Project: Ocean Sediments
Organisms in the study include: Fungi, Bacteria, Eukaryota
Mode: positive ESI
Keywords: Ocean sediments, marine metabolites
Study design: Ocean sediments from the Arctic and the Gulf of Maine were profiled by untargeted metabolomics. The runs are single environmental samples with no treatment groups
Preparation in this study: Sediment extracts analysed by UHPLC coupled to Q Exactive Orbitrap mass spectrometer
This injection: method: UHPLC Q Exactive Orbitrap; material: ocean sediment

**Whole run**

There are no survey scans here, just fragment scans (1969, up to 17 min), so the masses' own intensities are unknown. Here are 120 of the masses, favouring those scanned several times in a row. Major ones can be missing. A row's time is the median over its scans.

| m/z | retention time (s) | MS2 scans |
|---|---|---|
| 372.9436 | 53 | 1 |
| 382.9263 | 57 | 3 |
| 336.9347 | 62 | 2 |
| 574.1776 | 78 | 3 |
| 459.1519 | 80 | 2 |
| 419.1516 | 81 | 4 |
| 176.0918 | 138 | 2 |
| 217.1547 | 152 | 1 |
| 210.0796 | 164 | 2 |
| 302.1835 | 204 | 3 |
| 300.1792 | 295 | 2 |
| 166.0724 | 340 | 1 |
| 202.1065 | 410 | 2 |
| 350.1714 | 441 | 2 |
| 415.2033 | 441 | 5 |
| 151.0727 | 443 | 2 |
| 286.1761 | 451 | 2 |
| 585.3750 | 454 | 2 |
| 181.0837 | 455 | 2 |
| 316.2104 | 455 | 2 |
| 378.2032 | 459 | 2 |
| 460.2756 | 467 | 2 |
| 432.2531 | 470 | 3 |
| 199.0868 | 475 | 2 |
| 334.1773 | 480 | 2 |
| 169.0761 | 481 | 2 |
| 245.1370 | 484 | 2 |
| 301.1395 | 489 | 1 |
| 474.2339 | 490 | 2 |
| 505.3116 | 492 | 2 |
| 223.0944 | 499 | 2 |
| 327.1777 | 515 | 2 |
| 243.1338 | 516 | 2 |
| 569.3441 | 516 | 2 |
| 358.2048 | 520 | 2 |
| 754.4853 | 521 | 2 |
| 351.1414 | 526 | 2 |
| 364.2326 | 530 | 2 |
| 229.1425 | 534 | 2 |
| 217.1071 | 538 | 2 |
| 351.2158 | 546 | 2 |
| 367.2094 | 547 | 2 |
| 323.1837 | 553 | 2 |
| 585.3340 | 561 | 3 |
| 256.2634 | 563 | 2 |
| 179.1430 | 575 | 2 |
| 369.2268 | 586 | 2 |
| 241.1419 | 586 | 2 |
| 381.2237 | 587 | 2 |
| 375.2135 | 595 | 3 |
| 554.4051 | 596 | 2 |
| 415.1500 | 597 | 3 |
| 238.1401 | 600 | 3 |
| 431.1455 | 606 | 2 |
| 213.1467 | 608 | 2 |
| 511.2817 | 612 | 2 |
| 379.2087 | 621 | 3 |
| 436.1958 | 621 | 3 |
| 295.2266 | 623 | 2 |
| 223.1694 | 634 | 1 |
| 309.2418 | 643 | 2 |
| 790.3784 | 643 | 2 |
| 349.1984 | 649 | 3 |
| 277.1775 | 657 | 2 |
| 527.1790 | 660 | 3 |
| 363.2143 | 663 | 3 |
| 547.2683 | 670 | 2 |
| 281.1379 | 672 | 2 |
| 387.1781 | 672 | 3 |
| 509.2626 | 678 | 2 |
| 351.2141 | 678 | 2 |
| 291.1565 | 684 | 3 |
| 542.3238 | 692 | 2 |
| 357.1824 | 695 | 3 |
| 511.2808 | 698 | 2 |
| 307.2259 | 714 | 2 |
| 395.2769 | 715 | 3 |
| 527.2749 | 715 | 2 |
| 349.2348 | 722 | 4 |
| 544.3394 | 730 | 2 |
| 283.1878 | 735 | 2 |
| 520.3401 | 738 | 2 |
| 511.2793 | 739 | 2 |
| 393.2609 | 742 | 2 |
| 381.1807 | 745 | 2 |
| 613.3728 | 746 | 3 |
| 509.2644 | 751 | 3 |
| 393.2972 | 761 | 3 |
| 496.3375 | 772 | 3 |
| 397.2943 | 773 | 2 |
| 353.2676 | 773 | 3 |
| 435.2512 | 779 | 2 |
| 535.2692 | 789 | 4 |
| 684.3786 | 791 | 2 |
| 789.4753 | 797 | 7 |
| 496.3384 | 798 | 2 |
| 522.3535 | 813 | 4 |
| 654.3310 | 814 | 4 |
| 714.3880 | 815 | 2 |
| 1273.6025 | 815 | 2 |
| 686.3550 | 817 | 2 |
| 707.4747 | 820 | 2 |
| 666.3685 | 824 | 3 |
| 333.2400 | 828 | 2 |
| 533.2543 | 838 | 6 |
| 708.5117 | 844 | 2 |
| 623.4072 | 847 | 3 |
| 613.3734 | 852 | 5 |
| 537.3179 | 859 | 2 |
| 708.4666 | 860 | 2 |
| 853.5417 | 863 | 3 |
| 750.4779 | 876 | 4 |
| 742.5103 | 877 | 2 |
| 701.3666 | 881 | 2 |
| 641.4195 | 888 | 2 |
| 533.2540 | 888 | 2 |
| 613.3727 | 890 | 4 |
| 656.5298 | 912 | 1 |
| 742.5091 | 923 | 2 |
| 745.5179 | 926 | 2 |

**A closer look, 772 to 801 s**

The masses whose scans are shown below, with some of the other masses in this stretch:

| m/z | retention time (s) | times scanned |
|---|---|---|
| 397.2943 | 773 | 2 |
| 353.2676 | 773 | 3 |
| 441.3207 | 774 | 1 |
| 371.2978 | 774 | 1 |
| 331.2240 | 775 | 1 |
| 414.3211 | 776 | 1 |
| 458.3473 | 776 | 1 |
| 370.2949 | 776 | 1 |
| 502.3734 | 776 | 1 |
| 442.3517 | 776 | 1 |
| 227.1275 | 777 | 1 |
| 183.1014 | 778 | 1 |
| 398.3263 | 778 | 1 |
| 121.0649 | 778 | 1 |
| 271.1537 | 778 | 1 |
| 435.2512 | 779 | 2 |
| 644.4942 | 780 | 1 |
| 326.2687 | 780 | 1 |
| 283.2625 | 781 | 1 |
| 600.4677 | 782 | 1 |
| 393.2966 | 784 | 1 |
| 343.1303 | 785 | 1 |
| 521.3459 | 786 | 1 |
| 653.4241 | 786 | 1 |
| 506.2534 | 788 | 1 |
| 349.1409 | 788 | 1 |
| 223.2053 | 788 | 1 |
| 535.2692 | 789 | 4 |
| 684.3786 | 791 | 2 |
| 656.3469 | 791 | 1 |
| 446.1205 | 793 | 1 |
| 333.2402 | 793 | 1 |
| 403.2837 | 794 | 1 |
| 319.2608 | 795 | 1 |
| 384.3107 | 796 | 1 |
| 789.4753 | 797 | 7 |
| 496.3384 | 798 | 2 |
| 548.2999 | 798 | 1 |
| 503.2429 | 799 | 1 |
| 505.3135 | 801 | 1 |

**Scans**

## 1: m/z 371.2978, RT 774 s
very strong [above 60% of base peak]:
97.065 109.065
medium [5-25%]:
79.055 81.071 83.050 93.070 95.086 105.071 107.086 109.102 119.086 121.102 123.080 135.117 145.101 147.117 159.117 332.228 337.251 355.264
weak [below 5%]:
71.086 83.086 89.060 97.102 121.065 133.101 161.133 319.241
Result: Likely formula C21H36O4 ([M+NH4]+, ion C21H40NO4+). What was isolated is the M+1 isotope of that ion.

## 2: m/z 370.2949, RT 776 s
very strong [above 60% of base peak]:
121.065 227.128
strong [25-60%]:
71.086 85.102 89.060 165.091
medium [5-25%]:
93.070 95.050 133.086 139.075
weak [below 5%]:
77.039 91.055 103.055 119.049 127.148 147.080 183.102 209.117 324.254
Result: Likely formula C21H36O4 ([M+NH4]+, ion C21H40NO4+).
Ranked candidates for C21H36O4 [M+NH4]+: 0.29 CCCCCCC(C)(C)c1ccc(OCCOCCOCCO)cc1; 0.71 none of these
Assigned peaks: 71.086 C5H11+; 85.102 C6H13+; 91.055 C7H7+; 93.070 C7H9+; 95.050 C6H7O+; 121.065 C8H9O+; 139.075 C8H11O2+; 165.091 C10H13O2+; 227.128 C12H19O4+

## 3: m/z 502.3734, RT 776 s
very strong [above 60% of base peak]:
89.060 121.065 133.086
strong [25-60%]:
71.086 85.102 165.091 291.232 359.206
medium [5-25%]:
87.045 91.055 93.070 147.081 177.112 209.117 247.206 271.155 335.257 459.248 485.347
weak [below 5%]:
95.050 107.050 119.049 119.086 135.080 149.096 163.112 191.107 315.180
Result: Likely formula C27H48O7 ([M+NH4]+, ion C27H52NO7+).
Ranked candidates for C27H48O7 [M+NH4]+: 0.21 CCCCCCC(C)(C)c1ccc(OCCOCCOCCOCCOCCOCCO)cc1; 0.14 CCCCCCCCCc1ccc(OCCOCCOCCOCCOCCOCCO)cc1; 0.65 none of these
Assigned peaks: 71.086 C5H11+; 85.102 C6H13+; 87.045 C4H7O2+; 91.055 C7H7+; 93.070 C7H9+; 121.065 C8H9O+; 147.081 C10H11O+; 149.096 C10H13O+; 165.091 C10H13O2+; 209.117 C12H17O3+; 247.206 C17H27O+; 271.155 C14H23O5+; 315.180 C16H27O6+; 359.206 C18H31O7+; 485.347 C27H49O7+

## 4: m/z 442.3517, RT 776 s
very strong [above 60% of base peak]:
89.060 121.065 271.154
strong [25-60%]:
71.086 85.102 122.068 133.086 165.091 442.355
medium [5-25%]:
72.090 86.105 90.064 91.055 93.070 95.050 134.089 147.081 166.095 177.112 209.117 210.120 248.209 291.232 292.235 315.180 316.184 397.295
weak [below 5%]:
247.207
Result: The ion is C25H48NO5+.
Assigned peaks: 71.086 C5H11+; 85.102 C6H13+; 91.055 C7H7+; 93.070 C7H9+; 95.050 C6H7O+; 121.065 C8H9O+; 147.081 C10H11O+; 165.091 C10H13O2+; 209.117 C12H17O3+; 271.154 C14H23O5+; 397.295 C23H41O5+; 442.355 precursor

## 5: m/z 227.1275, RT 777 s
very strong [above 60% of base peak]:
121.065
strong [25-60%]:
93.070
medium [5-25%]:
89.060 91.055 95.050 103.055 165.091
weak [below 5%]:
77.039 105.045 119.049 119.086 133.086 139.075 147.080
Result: The ion is C12H19O4+.
Assigned peaks: 89.060 C4H9O2+; 91.055 C7H7+; 93.070 C7H9+; 95.050 C6H7O+; 103.055 C8H7+; 121.065 C8H9O+; 165.091 C10H13O2+

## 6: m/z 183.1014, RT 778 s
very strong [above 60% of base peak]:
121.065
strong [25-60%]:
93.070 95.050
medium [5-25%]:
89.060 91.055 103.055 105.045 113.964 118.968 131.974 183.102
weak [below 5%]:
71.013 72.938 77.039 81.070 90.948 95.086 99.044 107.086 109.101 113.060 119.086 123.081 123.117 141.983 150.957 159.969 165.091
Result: The ion is C10H15O3+.
Assigned peaks: 89.060 C4H9O2+; 91.055 C7H7+; 93.070 C7H9+; 95.050 C6H7O+; 95.086 C7H11+; 103.055 C8H7+; 121.065 C8H9O+; 183.102 precursor

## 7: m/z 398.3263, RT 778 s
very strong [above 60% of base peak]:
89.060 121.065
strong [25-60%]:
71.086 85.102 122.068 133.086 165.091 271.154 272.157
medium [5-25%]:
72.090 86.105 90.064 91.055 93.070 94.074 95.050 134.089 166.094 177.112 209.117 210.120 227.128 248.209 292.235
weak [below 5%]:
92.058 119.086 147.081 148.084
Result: Likely formula C23H40O4 ([M+NH4]+, ion C23H44NO4+).
Assigned peaks: 71.086 C5H11+; 85.102 C6H13+; 91.055 C7H7+; 93.070 C7H9+; 95.050 C6H7O+; 119.086 C9H11+; 121.065 C8H9O+; 147.081 C10H11O+; 165.091 C10H13O2+; 209.117 C12H17O3+; 227.128 C12H19O4+

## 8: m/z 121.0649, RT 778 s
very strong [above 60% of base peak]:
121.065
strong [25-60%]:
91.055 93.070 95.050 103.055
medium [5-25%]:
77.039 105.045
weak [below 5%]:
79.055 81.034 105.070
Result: The ion is C8H9O+.
Assigned peaks: 77.039 C6H5+; 91.055 C7H7+; 93.070 C7H9+; 95.050 C6H7O+; 103.055 C8H7+; 121.065 precursor

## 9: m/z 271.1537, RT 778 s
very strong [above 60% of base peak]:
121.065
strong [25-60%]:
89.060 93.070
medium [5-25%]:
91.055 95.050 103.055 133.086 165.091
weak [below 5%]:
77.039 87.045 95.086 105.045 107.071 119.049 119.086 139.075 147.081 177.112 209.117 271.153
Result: The ion is C14H23O5+. Class: Phenol ethers.
Assigned peaks: 89.060 C4H9O2+; 91.055 C7H7+; 93.070 C7H9+; 95.050 C6H7O+; 103.055 C8H7+; 121.065 C8H9O+; 133.086 C6H13O3+; 147.081 C10H11O+; 165.091 C10H13O2+; 271.153 precursor

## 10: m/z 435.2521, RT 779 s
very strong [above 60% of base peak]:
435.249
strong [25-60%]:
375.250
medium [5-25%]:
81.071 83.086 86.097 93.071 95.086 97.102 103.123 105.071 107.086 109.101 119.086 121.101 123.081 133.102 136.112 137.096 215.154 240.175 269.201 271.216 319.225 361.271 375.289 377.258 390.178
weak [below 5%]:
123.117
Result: Small ions: 137.096 C9H13O+, 136.112 C9H14N+, 133.102 C10H13+, 123.117 C9H15+, 123.081 C8H11O+, 121.101 C9H13+, 119.086 C9H11+, 109.101 C8H13+, 107.086 C8H11+, 105.071 C8H9+, 103.123 C5H15N2+, 97.102 C7H13+, 95.086 C7H11+, 93.071 C7H9+, 86.097 C5H12N+, 83.086 C6H11+, 81.071 C6H9+. Possible markers: 86.097 (leucine or isoleucine immonium). Ranked ion formulas (unconfirmed): C20H39N2O6S+ 0.19.

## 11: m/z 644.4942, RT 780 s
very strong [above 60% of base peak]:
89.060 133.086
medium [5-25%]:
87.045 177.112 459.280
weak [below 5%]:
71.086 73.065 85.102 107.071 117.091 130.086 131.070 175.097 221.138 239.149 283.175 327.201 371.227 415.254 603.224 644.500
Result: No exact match. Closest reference: Polidocanol, CCCCCCCCCCCCOCCOCCOCCOCCOCCOCCOCCOCCOCCO ([M+NH4]+ 600.4681), shifted by +44.0262 (+C2H4O). Formula C32H66O11, [M+NH4]+. Treat the relationship as a lead only.
Assigned peaks: 71.086 C5H11+; 73.065 C4H9O+; 85.102 C6H13+; 87.045 C4H7O2+; 89.060 C4H9O2+; 107.071 C4H11O3+; 117.091 C6H13O2+; 131.070 C6H11O3+; 133.086 C6H13O3+; 175.097 C8H15O4+; 177.112 C8H17O4+; 221.138 C10H21O5+; 239.149 C10H23O6+; 283.175 C12H27O7+; 327.201 C14H31O8+; 371.227 C16H35O9+; 415.254 C18H39O10+; 459.280 C20H43O11+; 644.500 precursor

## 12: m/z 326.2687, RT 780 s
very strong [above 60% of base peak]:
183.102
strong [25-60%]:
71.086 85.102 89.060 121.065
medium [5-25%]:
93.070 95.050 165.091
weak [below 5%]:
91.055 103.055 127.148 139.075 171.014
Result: Likely formula C19H32O3 ([M+NH4]+, ion C19H36NO3+).
Ranked candidates for C19H32O3 [M+NH4]+: 0.13 2-[2-[4-(2-methyloctan-2-yl)phenoxy]ethoxy]ethanol, CCCCCCC(C)(C)c1ccc(OCCOCCO)cc1; 0.05 2-[2-[4-(3,6-dimethylheptan-3-yl)phenoxy]ethoxy]ethanol, CCC(C)(CCC(C)C)c1ccc(OCCOCCO)cc1; 0.04 2-[2-(4-nonan-2-ylphenoxy)ethoxy]ethanol, CCCCCCCC(C)c1ccc(OCCOCCO)cc1; 0.78 none of these
Assigned peaks: 71.086 C5H11+; 85.102 C6H13+; 93.070 C7H9+; 95.050 C6H7O+; 121.065 C8H9O+; 165.091 C10H13O2+; 183.102 C10H15O3+

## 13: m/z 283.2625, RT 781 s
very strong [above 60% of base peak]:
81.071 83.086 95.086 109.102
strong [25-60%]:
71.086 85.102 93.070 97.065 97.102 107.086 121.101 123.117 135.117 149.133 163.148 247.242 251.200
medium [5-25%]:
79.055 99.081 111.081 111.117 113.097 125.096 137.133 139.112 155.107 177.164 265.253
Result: Level 3: C18H34O2 | [M+H]+ | FA 18:1 or isomer.
Assigned peaks: 71.086 C5H11+; 79.055 C6H7+; 81.071 C6H9+; 83.086 C6H11+; 85.102 C6H13+; 93.070 C7H9+; 95.086 C7H11+; 97.065 C6H9O+; 97.102 C7H13+; 99.081 C6H11O+; 107.086 C8H11+; 109.102 C8H13+; 111.081 C7H11O+; 111.117 C8H15+; 113.097 C7H13O+; 121.101 C9H13+; 123.117 C9H15+; 125.096 C8H13O+; 135.117 C10H15+; 137.133 C10H17+; 139.112 C9H15O+; 149.133 C11H17+; 247.242 C18H31+; 265.253 C18H33O+

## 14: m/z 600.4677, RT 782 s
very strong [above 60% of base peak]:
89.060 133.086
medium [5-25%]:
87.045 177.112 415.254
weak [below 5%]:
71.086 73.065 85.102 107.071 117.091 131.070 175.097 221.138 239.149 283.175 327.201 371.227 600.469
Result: [M+NH4]+ of C30H62O10; probably Polidocanol, CCCCCCCCCCCCOCCOCCOCCOCCOCCOCCOCCOCCOCCO or a near isomer.
Assigned peaks: 87.045 C4H7O2+; 89.060 C4H9O2+; 133.086 C6H13O3+; 177.112 C8H17O4+; 415.254 C18H39O10+; 600.469 precursor

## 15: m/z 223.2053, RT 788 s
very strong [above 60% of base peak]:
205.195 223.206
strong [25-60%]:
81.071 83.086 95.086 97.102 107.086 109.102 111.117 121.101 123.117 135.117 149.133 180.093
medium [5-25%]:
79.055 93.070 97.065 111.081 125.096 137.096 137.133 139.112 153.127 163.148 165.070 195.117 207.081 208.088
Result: Likely formula C15H26O ([M+H]+, ion C15H27O+).
Assigned peaks: 79.055 C6H7+; 81.071 C6H9+; 83.086 C6H11+; 93.070 C7H9+; 95.086 C7H11+; 97.065 C6H9O+; 97.102 C7H13+; 107.086 C8H11+; 109.102 C8H13+; 111.081 C7H11O+; 111.117 C8H15+; 121.101 C9H13+; 123.117 C9H15+; 125.096 C8H13O+; 135.117 C10H15+; 137.096 C9H13O+; 137.133 C10H17+; 139.112 C9H15O+; 149.133 C11H17+; 153.127 C10H17O+; 163.148 C12H19+; 205.195 C15H25+; 223.206 precursor

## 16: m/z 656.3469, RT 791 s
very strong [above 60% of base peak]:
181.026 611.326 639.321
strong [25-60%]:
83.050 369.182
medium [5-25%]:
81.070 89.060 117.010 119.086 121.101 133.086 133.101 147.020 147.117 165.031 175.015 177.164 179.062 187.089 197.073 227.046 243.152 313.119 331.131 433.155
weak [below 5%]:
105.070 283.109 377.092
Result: Mass differences fit NH3 to 639.321, CH3NO to 611.326. Small ions: 147.117 C11H15+, 133.101 C10H13+, 133.086 C6H13O3+, 121.101 C9H13+, 119.086 C9H11+, 89.060 C4H9O2+, 83.050 C5H7O+, 81.070 C6H9+.

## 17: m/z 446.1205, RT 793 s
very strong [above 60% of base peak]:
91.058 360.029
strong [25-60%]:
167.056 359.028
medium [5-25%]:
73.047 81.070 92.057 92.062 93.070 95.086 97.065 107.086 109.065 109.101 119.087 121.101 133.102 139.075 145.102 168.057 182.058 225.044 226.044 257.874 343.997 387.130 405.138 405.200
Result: Small ions: 145.102 C11H13+, 133.102 C10H13+, 121.101 C9H13+, 109.101 C8H13+, 109.065 C7H9O+, 107.086 C8H11+, 97.065 C6H9O+, 95.086 C7H11+, 93.070 C7H9+, 81.070 C6H9+.

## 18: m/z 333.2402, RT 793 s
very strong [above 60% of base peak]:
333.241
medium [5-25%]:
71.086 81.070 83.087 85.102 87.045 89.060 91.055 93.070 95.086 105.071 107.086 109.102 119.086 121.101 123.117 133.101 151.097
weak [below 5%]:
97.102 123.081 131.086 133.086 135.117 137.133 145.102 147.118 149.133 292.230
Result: The ion is C19H34NaO3+. This ion alone may not settle the call.
Assigned peaks: 71.086 C5H11+; 81.070 C6H9+; 83.087 C6H11+; 85.102 C6H13+; 87.045 C4H7O2+; 91.055 C7H7+; 93.070 C7H9+; 95.086 C7H11+; 97.102 C7H13+; 105.071 C8H9+; 107.086 C8H11+; 109.102 C8H13+; 119.086 C9H11+; 121.101 C9H13+; 123.081 C8H11O+; 123.117 C9H15+; 131.086 C10H11+; 133.101 C10H13+; 135.117 C10H15+; 137.133 C10H17+; 145.102 C11H13+; 147.118 C11H15+; 149.133 C11H17+; 333.241 precursor

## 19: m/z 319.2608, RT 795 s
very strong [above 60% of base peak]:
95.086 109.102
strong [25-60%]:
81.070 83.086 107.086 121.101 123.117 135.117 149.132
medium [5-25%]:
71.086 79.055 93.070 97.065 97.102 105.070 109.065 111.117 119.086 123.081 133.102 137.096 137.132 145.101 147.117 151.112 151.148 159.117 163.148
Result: Level 4: C19H36O2 | [M+Na]+.
Assigned peaks: 71.086 C5H11+; 79.055 C6H7+; 81.070 C6H9+; 83.086 C6H11+; 93.070 C7H9+; 95.086 C7H11+; 97.065 C6H9O+; 97.102 C7H13+; 105.070 C8H9+; 107.086 C8H11+; 109.065 C7H9O+; 109.102 C8H13+; 111.117 C8H15+; 119.086 C9H11+; 121.101 C9H13+; 123.081 C8H11O+; 123.117 C9H15+; 133.102 C10H13+; 135.117 C10H15+; 137.096 C9H13O+; 147.117 C11H15+; 149.132 C11H17+; 151.112 C10H15O+; 151.148 C11H19+; 163.148 C12H19+

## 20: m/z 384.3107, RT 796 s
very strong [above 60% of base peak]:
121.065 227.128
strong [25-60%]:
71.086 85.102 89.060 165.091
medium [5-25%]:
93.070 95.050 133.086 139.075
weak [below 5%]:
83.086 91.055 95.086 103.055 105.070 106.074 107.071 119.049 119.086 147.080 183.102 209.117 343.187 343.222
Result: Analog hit: MG 18:3 | [M+NH4]+ | delta +14.0157 | +CH2. Formula C22H38O4, [M+NH4]+. Probably one more CH2 (methylated form or homolog); the site is not known. Treat the relationship as a lead only.
Assigned peaks: 71.086 C5H11+; 85.102 C6H13+; 93.070 C7H9+; 95.050 C6H7O+; 121.065 C8H9O+; 139.075 C8H11O2+; 147.080 C10H11O+; 165.091 C10H13O2+; 183.102 C10H15O3+; 209.117 C12H17O3+; 227.128 C12H19O4+

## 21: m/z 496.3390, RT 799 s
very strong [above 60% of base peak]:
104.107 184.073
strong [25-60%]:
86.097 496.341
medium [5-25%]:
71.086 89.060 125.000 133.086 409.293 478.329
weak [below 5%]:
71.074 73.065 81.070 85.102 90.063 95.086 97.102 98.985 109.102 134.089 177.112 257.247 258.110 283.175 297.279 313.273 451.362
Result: LPC 16:0, C24H50NO7P, [M+H]+; lysophosphatidylcholine by its class-specific fragments. The spectrum gives chain length, not branching or attachment site.
Assigned peaks: 71.086 C5H11+; 85.102 C6H13+; 86.097 C5H12N+; 104.107 C5H14NO+; 125.000 C2H6O4P+; 184.073 C5H15NO4P+; 478.329 C24H49NO6P+; 496.341 precursor

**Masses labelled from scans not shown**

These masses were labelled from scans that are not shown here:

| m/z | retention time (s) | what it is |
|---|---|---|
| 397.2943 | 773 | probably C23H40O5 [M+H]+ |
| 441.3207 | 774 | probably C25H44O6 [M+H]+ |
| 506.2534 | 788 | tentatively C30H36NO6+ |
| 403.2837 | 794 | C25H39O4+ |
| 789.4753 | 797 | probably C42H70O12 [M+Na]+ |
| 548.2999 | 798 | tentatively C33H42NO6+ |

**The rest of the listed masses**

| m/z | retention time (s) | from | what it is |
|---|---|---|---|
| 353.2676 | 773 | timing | probably [M+H]+ of the molecule that gives 370.2949 (C21H36O4), in a PEG-type series, so probably a contaminant |
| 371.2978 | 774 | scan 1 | perhaps an isotope peak of C21H40NO4+ |
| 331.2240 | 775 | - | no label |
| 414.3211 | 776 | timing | probably [M+NH4]+ of the molecule that gives 397.2943 (C23H40O5) |
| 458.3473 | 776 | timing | probably [M+NH4]+ of the molecule that gives 441.3207 (C25H44O6) |
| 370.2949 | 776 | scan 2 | probably C21H36O4 [M+NH4]+, in a PEG-type series, so probably a contaminant |
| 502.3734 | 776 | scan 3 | probably C27H48O7 [M+NH4]+, in a PEG-type series, so probably a contaminant |
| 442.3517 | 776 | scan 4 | C25H48NO5+ |
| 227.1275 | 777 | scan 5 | C12H19O4+ |
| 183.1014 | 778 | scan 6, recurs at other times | C10H15O3+ (perhaps background, or a peak's tail) |
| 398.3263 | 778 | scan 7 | probably C23H40O4 [M+NH4]+ |
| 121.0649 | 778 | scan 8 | C8H9O+ |
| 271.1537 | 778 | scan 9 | C14H23O5+ |
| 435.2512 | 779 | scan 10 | no label |
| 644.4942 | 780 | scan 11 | probably C32H66O11 [M+NH4]+ |
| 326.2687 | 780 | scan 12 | probably C19H32O3 [M+NH4]+, in a PEG-type series, so probably a contaminant |
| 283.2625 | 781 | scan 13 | tentatively FA 18:1 or an isomer, C18H34O2 [M+H]+ |
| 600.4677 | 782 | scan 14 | likely Polidocanol or an isomer, C30H62O10 [M+NH4]+, usually a lab contaminant |
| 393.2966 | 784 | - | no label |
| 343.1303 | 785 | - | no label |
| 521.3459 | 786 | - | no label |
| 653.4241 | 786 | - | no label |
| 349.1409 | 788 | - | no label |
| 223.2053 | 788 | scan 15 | probably C15H26O [M+H]+ |
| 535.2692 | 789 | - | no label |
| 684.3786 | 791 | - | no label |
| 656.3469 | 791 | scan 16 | no label |
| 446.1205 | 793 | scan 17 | no label |
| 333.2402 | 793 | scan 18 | probably C19H34NaO3+ |
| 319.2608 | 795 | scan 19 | probably C19H36O2 [M+Na]+ |
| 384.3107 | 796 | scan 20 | probably C22H38O4 [M+NH4]+ |
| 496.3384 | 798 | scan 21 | LPC 16:0, C24H50NO7P [M+H]+ |
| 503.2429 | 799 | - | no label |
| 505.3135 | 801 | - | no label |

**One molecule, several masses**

- At 773 s, 2 masses probably come from one molecule, C23H40O5: 397.2943 [M+H]+ and 414.3211 [M+NH4]+.
- At 774 s, 2 masses probably come from one molecule, C25H44O6: 441.3207 [M+H]+ and 458.3473 [M+NH4]+.
- At 776 s, 2 masses probably come from one molecule, C21H36O4, in a PEG-type series, so probably a contaminant: 370.2949 [M+NH4]+ and 353.2676 [M+H]+.